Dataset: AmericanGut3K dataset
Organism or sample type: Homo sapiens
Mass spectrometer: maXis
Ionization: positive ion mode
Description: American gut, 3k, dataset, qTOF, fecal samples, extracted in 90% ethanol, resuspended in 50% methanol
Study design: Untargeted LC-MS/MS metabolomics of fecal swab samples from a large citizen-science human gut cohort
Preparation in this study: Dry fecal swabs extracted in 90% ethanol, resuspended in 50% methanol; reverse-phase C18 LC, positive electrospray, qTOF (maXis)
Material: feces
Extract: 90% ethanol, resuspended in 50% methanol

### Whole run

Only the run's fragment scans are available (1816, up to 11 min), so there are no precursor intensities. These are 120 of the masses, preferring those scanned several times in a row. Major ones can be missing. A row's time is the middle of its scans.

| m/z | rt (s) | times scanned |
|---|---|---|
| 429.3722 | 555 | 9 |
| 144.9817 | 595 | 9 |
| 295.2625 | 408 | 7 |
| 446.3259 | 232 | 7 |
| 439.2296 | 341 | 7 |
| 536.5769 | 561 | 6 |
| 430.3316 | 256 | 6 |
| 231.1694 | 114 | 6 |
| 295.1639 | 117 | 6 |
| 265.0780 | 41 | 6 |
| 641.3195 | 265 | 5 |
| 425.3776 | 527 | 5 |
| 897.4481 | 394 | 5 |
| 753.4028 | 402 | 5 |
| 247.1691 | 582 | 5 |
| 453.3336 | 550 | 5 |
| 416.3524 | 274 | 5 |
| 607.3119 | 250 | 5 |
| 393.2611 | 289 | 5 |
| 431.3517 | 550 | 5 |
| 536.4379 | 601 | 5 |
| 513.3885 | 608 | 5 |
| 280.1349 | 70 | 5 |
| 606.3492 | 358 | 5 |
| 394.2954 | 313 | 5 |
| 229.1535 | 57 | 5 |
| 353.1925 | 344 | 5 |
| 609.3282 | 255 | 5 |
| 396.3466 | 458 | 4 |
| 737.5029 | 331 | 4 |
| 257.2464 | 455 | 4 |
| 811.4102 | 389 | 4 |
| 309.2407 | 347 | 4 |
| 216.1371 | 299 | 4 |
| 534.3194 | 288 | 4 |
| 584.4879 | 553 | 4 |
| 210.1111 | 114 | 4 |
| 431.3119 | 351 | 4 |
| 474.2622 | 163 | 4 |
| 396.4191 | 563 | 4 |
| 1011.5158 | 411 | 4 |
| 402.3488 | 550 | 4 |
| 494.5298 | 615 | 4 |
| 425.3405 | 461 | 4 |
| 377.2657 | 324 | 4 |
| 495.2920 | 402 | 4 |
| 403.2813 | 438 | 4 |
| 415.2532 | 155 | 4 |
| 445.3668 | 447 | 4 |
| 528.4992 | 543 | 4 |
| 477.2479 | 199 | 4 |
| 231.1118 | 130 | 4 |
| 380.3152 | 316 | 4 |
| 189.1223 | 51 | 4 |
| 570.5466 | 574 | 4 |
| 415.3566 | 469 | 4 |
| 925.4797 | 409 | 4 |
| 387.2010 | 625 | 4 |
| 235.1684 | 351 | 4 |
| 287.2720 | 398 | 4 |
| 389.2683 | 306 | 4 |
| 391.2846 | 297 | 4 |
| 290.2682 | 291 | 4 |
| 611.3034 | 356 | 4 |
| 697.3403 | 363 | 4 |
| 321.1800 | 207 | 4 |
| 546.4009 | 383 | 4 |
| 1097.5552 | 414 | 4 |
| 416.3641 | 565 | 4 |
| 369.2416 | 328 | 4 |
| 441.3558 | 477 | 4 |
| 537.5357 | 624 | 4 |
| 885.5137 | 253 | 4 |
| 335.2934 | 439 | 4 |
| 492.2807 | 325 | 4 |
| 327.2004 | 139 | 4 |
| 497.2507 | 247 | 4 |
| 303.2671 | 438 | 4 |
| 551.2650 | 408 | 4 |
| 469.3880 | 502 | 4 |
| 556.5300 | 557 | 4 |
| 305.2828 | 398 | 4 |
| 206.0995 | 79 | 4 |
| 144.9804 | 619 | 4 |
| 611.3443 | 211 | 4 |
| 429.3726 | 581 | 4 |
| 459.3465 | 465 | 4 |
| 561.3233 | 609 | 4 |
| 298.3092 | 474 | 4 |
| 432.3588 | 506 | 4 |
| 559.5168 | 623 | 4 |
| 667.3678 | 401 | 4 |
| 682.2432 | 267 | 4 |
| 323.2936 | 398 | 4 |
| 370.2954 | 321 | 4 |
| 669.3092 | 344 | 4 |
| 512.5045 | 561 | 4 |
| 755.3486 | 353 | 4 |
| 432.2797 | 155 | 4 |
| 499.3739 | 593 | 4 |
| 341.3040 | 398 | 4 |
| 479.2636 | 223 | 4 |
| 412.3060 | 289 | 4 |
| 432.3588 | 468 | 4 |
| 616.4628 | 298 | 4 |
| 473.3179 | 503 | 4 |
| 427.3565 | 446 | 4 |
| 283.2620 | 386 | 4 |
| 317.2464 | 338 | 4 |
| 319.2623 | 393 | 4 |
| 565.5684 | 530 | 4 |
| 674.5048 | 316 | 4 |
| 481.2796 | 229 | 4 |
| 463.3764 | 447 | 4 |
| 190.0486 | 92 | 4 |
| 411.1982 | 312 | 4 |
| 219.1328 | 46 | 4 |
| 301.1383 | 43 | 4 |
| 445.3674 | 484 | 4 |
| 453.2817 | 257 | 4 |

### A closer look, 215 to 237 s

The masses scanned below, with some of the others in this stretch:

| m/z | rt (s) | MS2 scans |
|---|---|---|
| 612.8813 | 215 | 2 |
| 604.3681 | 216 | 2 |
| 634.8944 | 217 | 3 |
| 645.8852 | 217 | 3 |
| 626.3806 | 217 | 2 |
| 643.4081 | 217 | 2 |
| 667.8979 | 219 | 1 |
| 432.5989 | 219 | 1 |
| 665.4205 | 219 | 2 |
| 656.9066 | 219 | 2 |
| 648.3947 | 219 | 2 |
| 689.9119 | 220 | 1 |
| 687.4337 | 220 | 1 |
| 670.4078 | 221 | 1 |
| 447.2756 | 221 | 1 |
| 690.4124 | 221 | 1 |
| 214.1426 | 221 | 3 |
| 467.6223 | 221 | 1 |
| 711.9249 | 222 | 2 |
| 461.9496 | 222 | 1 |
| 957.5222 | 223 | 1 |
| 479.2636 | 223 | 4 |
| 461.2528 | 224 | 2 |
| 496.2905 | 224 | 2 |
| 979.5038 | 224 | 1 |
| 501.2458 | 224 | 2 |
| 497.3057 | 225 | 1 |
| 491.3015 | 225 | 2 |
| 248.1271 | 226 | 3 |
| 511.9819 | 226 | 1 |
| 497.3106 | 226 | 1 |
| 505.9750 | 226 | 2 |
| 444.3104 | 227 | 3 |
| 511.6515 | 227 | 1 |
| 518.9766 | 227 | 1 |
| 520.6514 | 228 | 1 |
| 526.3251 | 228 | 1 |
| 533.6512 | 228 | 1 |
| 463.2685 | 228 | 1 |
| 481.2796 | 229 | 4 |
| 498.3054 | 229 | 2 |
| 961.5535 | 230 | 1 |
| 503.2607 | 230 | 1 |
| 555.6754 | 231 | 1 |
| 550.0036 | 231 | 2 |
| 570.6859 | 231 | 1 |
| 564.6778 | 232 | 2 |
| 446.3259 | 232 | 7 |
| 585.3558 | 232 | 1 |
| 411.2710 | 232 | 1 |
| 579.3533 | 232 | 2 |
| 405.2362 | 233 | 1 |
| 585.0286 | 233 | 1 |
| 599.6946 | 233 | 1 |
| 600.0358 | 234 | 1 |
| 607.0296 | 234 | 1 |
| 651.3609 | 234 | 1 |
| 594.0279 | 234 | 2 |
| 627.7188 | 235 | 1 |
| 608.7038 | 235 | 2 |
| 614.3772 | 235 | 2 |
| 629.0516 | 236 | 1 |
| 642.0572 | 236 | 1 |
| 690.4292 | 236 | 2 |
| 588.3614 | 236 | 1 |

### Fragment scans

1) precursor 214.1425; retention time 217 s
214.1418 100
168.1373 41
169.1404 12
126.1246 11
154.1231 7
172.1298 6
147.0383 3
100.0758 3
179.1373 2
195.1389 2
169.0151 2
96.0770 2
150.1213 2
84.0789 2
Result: C11H20NO3+; most likely C11H19NO3 as [M+H]+. No structure assigned. Estimated probability 0.80. Class: Carboxylic acids and derivatives. This scan alone may not settle the call.
Peak formulas, by exact mass:
- m/z 100.0758 C5H10NO+
- m/z 154.1231 C9H16NO+ (C2H4O2 lost)
- m/z 168.1373 C10H18NO+ (CH2O2 lost)
- m/z 214.1418 C11H20NO3+ (precursor)
Chance of each structure for C11H19NO3 [M+H]+:
- 4-methyl-2-[[(Z)-4-oxopent-2-en-2-yl]amino]pentanoic acid, CC(=O)C=C(C)NC(CC(C)C)C(=O)O (0.24)
- CCC(C)C(NC(C)=CC(C)=O)C(=O)O (in silico) (0.03)
- not listed (0.73)

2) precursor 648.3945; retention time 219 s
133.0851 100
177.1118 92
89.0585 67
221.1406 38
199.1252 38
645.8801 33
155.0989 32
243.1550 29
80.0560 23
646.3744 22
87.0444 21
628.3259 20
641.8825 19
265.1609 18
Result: Ion formula probably C32H58NO12+. This scan alone may not settle the call.

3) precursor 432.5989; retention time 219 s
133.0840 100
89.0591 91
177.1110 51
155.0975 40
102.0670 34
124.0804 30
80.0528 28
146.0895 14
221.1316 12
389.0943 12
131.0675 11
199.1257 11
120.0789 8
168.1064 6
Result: By mass alone: 89.0591 C4H9O2+. Possible markers: 89.0591 (polyethylene glycol unit).

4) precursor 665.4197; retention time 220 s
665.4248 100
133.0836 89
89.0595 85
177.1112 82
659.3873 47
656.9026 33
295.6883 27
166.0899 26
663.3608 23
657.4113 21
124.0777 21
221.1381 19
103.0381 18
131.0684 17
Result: Ion formula probably C32H66KO11+. This scan alone may not settle the call. Some main peaks are unassigned, so the spectrum may be mixed.

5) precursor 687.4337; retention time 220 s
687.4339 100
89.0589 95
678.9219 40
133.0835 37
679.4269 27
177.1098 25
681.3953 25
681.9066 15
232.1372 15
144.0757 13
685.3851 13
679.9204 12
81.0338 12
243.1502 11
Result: By mass alone: 144.0757 C5H10N3O2+, 89.0589 C4H9O2+, 81.0338 C5H5O+. Possible markers: 89.0589 (polyethylene glycol unit).

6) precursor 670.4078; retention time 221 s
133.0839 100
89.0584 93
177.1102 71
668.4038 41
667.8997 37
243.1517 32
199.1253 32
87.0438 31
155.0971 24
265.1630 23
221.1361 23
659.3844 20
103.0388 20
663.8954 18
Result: By mass alone: 103.0388 C4H7O3+, 87.0438 C4H7O2+.

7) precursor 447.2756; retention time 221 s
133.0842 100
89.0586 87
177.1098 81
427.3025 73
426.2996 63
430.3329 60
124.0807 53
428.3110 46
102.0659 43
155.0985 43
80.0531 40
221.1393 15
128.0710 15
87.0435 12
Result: Ion formula probably C26H39O6+. This scan alone may not settle the call. Some main peaks are unassigned, so the spectrum may be mixed.

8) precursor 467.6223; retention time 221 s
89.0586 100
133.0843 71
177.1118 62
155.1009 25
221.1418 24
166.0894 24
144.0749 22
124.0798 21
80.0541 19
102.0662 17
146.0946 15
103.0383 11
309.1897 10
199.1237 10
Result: By mass alone: 103.0383 C4H7O3+, 89.0586 C4H9O2+. Possible markers: 89.0586 (polyethylene glycol unit).

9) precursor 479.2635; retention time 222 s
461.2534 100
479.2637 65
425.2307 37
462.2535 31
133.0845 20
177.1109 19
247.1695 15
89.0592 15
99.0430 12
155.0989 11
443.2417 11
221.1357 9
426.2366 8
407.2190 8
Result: C26H39O8+; most likely C26H38O8 as [M+H]+. No structure assigned. Estimated probability 0.87.
Peak formulas, by exact mass:
- m/z 89.0592 C4H9O2+
- m/z 99.0430 C5H7O2+
- m/z 177.1109 C8H17O4+
- m/z 247.1695 C16H23O2+
- m/z 407.2190 C26H31O4+
- m/z 425.2307 C26H33O5+ (3 H2O lost)
- m/z 443.2417 C26H35O6+ (2 H2O lost)
- m/z 461.2534 C26H37O7+ (H2O lost)
- m/z 479.2637 C26H39O8+ (precursor)

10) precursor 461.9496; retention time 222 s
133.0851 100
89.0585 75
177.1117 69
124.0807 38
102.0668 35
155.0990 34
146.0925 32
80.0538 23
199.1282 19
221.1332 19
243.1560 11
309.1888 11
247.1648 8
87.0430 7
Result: By mass alone: 89.0585 C4H9O2+, 87.0430 C4H7O2+. Possible markers: 89.0585 (polyethylene glycol unit).

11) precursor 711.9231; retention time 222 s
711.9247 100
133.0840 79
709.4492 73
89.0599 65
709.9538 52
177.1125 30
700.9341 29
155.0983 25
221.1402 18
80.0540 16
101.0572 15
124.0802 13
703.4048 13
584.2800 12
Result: By mass alone: 89.0599 C4H9O2+. Possible markers: 89.0599 (polyethylene glycol unit).

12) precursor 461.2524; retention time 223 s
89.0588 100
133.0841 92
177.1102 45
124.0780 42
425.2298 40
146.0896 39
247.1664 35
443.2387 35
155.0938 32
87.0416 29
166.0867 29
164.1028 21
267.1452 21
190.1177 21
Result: Losses from the precursor: 2 H2O to 425.2298. By mass alone: 166.0867 C9H12NO2+, 89.0588 C4H9O2+. Possible markers: 89.0588 (polyethylene glycol unit).

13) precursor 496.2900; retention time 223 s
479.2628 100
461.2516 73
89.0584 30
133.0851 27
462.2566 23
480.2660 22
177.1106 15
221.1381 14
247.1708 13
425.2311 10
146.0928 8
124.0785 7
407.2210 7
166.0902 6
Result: Elutes with scan 9, and together they fit one molecule, C26H38O8, as [M+H]+ there and [M+NH4]+ here. So this ion is probably C26H42NO8+.
Peak formulas, by exact mass:
- m/z 133.0851 C6H13O3+
- m/z 177.1106 C8H17O4+
- m/z 221.1381 C10H21O5+
- m/z 407.2210 C26H31O4+
- m/z 425.2311 C26H33O5+
- m/z 461.2516 C26H37O7+ (H2O + NH3 lost)
- m/z 479.2628 C26H39O8+ (NH3 lost)

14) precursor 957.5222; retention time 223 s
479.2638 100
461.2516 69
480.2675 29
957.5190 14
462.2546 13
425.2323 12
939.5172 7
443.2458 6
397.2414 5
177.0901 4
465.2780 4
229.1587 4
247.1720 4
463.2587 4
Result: Comes out with scan 9, and the two masses fit one molecule, C26H38O8, as [M+H]+ there and [2M+H]+ here. That would make the ion C52H77O16+.
Peak formulas, by exact mass:
- m/z 177.0901 C11H13O2+
- m/z 397.2414 C18H37O9+
- m/z 425.2323 C26H33O5+
- m/z 443.2458 C19H39O11+
- m/z 461.2516 C26H37O7+
- m/z 465.2780 C33H37O2+
- m/z 479.2638 C26H39O8+
- m/z 957.5190 C52H77O16+ (precursor)

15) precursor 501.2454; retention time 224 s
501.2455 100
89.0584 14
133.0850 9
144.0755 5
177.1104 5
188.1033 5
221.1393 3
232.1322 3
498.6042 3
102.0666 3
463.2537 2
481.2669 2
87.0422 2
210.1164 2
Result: Appears at about the same time as scan 9, and together they fit one molecule, C26H38O8, as [M+H]+ there and [M+Na]+ here. That would make the ion C26H38NaO8+.

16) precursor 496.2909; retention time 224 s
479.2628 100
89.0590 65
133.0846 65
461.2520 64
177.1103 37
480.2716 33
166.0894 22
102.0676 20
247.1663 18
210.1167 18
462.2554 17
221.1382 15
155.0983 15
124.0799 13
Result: Appears at about the same time as scan 9, and the two masses fit one molecule, C26H38O8, as [M+H]+ there and [M+NH4]+ here. Going by this scan only: C23H44N3NaO5P+ fits the precursor's mass; [M+Na]+ of C23H44N3O5P. Structure not assigned.
Peak formulas, by exact mass:
- m/z 479.2628 C23H41N2NaO5P+ (NH3 lost)
- m/z 480.2716 C23H42N2NaO5P+•

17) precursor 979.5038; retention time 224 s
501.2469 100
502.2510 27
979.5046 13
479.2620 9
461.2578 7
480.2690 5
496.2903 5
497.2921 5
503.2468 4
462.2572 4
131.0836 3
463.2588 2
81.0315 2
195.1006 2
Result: Elutes with scan 9, and together they fit one molecule, C26H38O8, as [M+H]+ there and [2M+Na]+ here. The ion is then C52H76NaO16+.
Peak formulas, by exact mass:
- m/z 461.2578 C19H41O12+
- m/z 497.2921 C23H45O11+
- m/z 979.5046 C52H76NaO16+ (precursor)

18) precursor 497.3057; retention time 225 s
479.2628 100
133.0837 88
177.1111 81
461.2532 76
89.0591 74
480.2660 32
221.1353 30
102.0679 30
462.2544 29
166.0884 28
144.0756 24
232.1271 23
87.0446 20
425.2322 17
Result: By mass alone: 144.0756 C5H10N3O2+, 89.0591 C4H9O2+, 87.0446 C4H7O2+. Possible markers: 89.0591 (polyethylene glycol unit).

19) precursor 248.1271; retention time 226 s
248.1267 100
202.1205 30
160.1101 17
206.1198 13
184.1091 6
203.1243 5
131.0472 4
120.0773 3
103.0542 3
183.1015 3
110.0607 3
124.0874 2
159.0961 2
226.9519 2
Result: The ion is C14H18NO3+. This scan alone may not settle the call.

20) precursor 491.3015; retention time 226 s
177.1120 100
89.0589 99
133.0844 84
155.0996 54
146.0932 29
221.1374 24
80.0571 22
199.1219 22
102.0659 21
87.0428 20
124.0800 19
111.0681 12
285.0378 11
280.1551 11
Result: Ion formula probably C28H43O7+. This scan alone may not settle the call. Estimated probability 0.75.
Peak formulas, by exact mass:
- m/z 87.0428 C4H7O2+

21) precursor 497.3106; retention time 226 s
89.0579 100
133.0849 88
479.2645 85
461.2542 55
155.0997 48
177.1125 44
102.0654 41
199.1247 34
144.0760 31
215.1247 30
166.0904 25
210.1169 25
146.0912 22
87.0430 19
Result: Ion formula probably C27H45O8+. This scan alone may not settle the call. Some main peaks are unassigned, so the spectrum may be mixed.

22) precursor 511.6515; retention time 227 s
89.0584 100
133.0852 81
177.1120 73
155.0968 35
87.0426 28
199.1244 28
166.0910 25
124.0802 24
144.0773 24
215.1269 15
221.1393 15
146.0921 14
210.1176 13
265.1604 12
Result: No confident match or formula.

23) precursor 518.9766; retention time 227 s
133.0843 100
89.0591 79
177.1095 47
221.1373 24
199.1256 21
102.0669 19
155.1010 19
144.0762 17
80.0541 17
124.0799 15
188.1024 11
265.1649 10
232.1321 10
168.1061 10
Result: By mass alone: 89.0591 C4H9O2+. Possible markers: 89.0591 (polyethylene glycol unit).

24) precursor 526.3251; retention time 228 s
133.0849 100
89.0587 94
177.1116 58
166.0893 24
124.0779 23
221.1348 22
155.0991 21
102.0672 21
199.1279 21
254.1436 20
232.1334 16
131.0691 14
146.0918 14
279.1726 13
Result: Ion formula probably C24H48NO11+. This scan alone may not settle the call. Estimated probability 0.67.
Peak formulas, by exact mass:
- m/z 89.0587 C4H9O2+
- m/z 131.0691 C6H11O3+
- m/z 133.0849 C6H13O3+
- m/z 177.1116 C8H17O4+
- m/z 232.1334 C14H18NO2+
- m/z 279.1726 C20H23O+

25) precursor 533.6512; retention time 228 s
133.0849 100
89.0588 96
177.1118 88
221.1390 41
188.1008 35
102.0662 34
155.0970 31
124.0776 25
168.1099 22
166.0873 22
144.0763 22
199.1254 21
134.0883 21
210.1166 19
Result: By mass alone: 89.0588 C4H9O2+. Possible markers: 89.0588 (polyethylene glycol unit).

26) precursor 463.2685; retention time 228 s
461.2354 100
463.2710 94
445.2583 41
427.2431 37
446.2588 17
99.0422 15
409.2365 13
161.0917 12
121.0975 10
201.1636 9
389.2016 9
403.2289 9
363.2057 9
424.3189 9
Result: Ion formula probably C26H39O7+.

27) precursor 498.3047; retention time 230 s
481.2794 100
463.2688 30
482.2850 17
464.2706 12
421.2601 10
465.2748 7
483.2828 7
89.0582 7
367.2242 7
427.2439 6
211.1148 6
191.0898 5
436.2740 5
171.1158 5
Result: Ion formula probably C26H44NO8+. This scan alone may not settle the call. Estimated probability 0.81.
Peak formulas, by exact mass:
- m/z 171.1158 C13H15+
- m/z 191.0898 C8H15O5+
- m/z 367.2242 C24H31O3+
- m/z 421.2601 C24H37O6+ (C2H7NO2 lost)
- m/z 463.2688 C26H39O7+ (H2O + NH3 lost)
- m/z 481.2794 C26H41O8+ (NH3 lost)

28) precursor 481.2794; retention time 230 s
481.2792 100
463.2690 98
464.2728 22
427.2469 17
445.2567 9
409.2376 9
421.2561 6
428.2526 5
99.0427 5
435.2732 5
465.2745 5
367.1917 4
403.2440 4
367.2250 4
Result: C26H41O8+; most likely C26H40O8 as [M+H]+. No structure assigned. Estimated probability 0.80.
Peak formulas, by exact mass:
- m/z 367.1917 C23H27O4+
- m/z 409.2376 C26H33O4+
- m/z 421.2561 C24H37O6+ (C2H4O2 lost)
- m/z 427.2469 C26H35O5+ (3 H2O lost)
- m/z 435.2732 C25H39O6+ (CH2O2 lost)
- m/z 445.2567 C26H37O6+ (2 H2O lost)
- m/z 463.2690 C26H39O7+ (H2O lost)
- m/z 481.2792 C26H41O8+ (precursor)

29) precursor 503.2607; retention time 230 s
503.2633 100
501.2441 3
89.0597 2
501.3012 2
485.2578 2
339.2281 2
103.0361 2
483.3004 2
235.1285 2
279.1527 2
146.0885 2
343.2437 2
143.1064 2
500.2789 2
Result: Comes out with scan 28, and together they fit one molecule, C26H40O8, as [M+H]+ there and [M+Na]+ here. So this ion is probably C26H40NaO8+.

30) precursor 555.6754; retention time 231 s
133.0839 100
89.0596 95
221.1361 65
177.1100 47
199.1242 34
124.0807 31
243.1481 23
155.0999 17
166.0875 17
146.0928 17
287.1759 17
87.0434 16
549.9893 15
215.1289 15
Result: By mass alone: 89.0596 C4H9O2+, 87.0434 C4H7O2+. Possible markers: 89.0596 (polyethylene glycol unit).

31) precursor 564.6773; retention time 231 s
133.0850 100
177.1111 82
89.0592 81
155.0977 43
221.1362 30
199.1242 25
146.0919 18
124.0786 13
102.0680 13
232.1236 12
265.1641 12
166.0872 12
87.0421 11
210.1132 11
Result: By mass alone: 89.0592 C4H9O2+. Possible markers: 89.0592 (polyethylene glycol unit).

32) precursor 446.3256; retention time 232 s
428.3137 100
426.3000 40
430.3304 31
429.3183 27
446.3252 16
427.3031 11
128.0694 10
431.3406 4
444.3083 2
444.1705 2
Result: The ion is C27H44NO4+. Estimated probability 1.00.
Peak formulas, by exact mass:
- m/z 128.0694 C6H10NO2+
- m/z 428.3137 C27H42NO3+ (H2O lost)
- m/z 446.3252 C27H44NO4+ (precursor)

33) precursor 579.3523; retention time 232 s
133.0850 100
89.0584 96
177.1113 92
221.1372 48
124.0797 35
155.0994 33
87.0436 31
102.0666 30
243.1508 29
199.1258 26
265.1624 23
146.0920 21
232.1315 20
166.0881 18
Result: Ion formula probably C32H51O9+. This scan alone may not settle the call. Estimated probability 0.86.
Peak formulas, by exact mass:
- m/z 87.0436 C4H7O2+
- m/z 265.1624 C12H25O6+

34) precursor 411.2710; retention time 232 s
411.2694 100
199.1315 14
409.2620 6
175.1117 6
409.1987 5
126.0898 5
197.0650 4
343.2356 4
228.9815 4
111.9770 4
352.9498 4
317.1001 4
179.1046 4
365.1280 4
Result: No annotation.

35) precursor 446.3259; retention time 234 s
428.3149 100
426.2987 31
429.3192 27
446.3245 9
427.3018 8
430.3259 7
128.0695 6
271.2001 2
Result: The ion is C27H44NO4+. Estimated probability 1.00. Class: Steroids and steroid derivatives.
Peak formulas, by exact mass:
- m/z 128.0695 C6H10NO2+
- m/z 428.3149 C27H42NO3+ (H2O lost)
- m/z 446.3245 C27H44NO4+ (precursor)

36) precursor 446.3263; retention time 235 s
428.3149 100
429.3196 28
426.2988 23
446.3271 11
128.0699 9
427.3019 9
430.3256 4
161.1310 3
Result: The ion is C27H44NO4+. Estimated probability 1.00. Class: Steroids and steroid derivatives.
Peak formulas, by exact mass:
- m/z 128.0699 C6H10NO2+
- m/z 428.3149 C27H42NO3+ (H2O lost)
- m/z 446.3271 C27H44NO4+ (precursor)

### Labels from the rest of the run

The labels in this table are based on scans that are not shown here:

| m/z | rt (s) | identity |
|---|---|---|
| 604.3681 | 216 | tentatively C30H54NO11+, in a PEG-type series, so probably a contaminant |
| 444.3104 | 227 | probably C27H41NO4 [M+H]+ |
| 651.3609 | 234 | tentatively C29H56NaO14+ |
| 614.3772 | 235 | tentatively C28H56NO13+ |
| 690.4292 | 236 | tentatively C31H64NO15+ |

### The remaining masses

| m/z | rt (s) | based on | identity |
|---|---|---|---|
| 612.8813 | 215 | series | likely a PEG-type polymer or detergent, in a series with steps of C2H4O |
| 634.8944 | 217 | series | likely a PEG-type polymer or detergent, in a series with steps of C2H4O |
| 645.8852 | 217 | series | likely a PEG-type polymer or detergent, in a series with steps of C2H4O |
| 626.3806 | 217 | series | likely a PEG-type polymer or detergent, in a series with steps of C2H4O |
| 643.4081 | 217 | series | likely a PEG-type polymer or detergent, in a series with steps of C2H4O |
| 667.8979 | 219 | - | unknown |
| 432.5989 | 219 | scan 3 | unknown |
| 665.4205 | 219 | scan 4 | tentatively C32H66KO11+ (the spectrum may be mixed) |
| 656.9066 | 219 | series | likely a PEG-type polymer or detergent, in a series with steps of C2H4O |
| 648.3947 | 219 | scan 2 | tentatively C32H58NO12+, in a PEG-type series, so probably a contaminant |
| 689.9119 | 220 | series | likely a PEG-type polymer or detergent, in a series with steps of C2H4O |
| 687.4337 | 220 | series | likely a PEG-type polymer or detergent, in a series with steps of C2H4O |
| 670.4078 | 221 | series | likely a PEG-type polymer or detergent, in a series with steps of C2H4O |
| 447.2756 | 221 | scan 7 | tentatively C26H39O6+ (the spectrum may be mixed) |
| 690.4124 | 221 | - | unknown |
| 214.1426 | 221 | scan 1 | probably C11H19NO3 [M+H]+ |
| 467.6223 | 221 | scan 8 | unknown |
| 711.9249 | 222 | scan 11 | unknown |
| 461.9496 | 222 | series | likely a PEG-type polymer or detergent, in a series with steps of C2H4O |
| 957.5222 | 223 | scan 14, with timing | probably [2M+H]+ of the molecule that gives 479.2636 (C26H38O8) |
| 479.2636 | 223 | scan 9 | probably C26H38O8 [M+H]+ |
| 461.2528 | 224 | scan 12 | unknown |
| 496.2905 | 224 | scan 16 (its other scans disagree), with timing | probably C23H44N3O5P [M+Na]+, though it may just be [M+NH4]+ of the molecule that gives 479.2636 (C26H38O8) |
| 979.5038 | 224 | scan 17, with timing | probably [2M+Na]+ of the molecule that gives 479.2636 (C26H38O8) |
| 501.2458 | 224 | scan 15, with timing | probably [M+Na]+ of the molecule that gives 479.2636 (C26H38O8) |
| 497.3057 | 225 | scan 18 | unknown |
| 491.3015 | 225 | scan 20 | tentatively C28H43O7+ |
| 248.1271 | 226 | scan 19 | probably C14H18NO3+ |
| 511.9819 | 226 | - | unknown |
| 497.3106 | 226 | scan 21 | tentatively C27H45O8+ (the spectrum may be mixed) |
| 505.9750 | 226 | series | likely a PEG-type polymer or detergent, in a series with steps of C2H4O |
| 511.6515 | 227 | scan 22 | unknown |
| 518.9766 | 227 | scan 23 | unknown |
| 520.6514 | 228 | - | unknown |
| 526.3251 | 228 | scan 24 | tentatively C24H48NO11+ |
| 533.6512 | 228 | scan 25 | unknown |
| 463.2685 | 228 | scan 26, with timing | probably [M+H-H2O]+ of the molecule that gives 481.2796 (C26H40O8) |
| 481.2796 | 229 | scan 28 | probably C26H40O8 [M+H]+ |
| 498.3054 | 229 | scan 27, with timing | probably [M+NH4]+ of the molecule that gives 481.2796 (C26H40O8) |
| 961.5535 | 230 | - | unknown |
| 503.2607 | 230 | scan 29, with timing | probably [M+Na]+ of the molecule that gives 481.2796 (C26H40O8) |
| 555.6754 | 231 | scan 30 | unknown |
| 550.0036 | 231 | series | likely a PEG-type polymer or detergent, in a series with steps of C2H4O |
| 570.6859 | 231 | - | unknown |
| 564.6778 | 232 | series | likely a PEG-type polymer or detergent, in a series with steps of C2H4O |
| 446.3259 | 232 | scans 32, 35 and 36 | C27H44NO4+ |
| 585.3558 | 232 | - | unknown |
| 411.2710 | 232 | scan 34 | unknown |
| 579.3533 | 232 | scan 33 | tentatively C32H51O9+, in a PEG-type series, so probably a contaminant |
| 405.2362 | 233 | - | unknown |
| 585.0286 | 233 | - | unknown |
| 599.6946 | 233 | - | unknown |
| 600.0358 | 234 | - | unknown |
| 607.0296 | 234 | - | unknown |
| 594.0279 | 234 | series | likely a PEG-type polymer or detergent, in a series with steps of C2H4O |
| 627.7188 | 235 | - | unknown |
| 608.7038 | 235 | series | likely a PEG-type polymer or detergent, in a series with steps of C2H4O |
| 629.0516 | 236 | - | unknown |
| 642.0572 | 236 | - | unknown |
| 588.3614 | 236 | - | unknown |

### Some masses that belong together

- At 223 s, 4 masses probably come from one molecule, C26H38O8: 479.2636 [M+H]+, 501.2458 [M+Na]+, 957.5222 [2M+H]+ and 979.5038 [2M+Na]+.
- At 229 s, 4 masses probably come from one molecule, C26H40O8: 481.2796 [M+H]+, 503.2607 [M+Na]+, 498.3054 [M+NH4]+ and 463.2685 [M+H-H2O]+.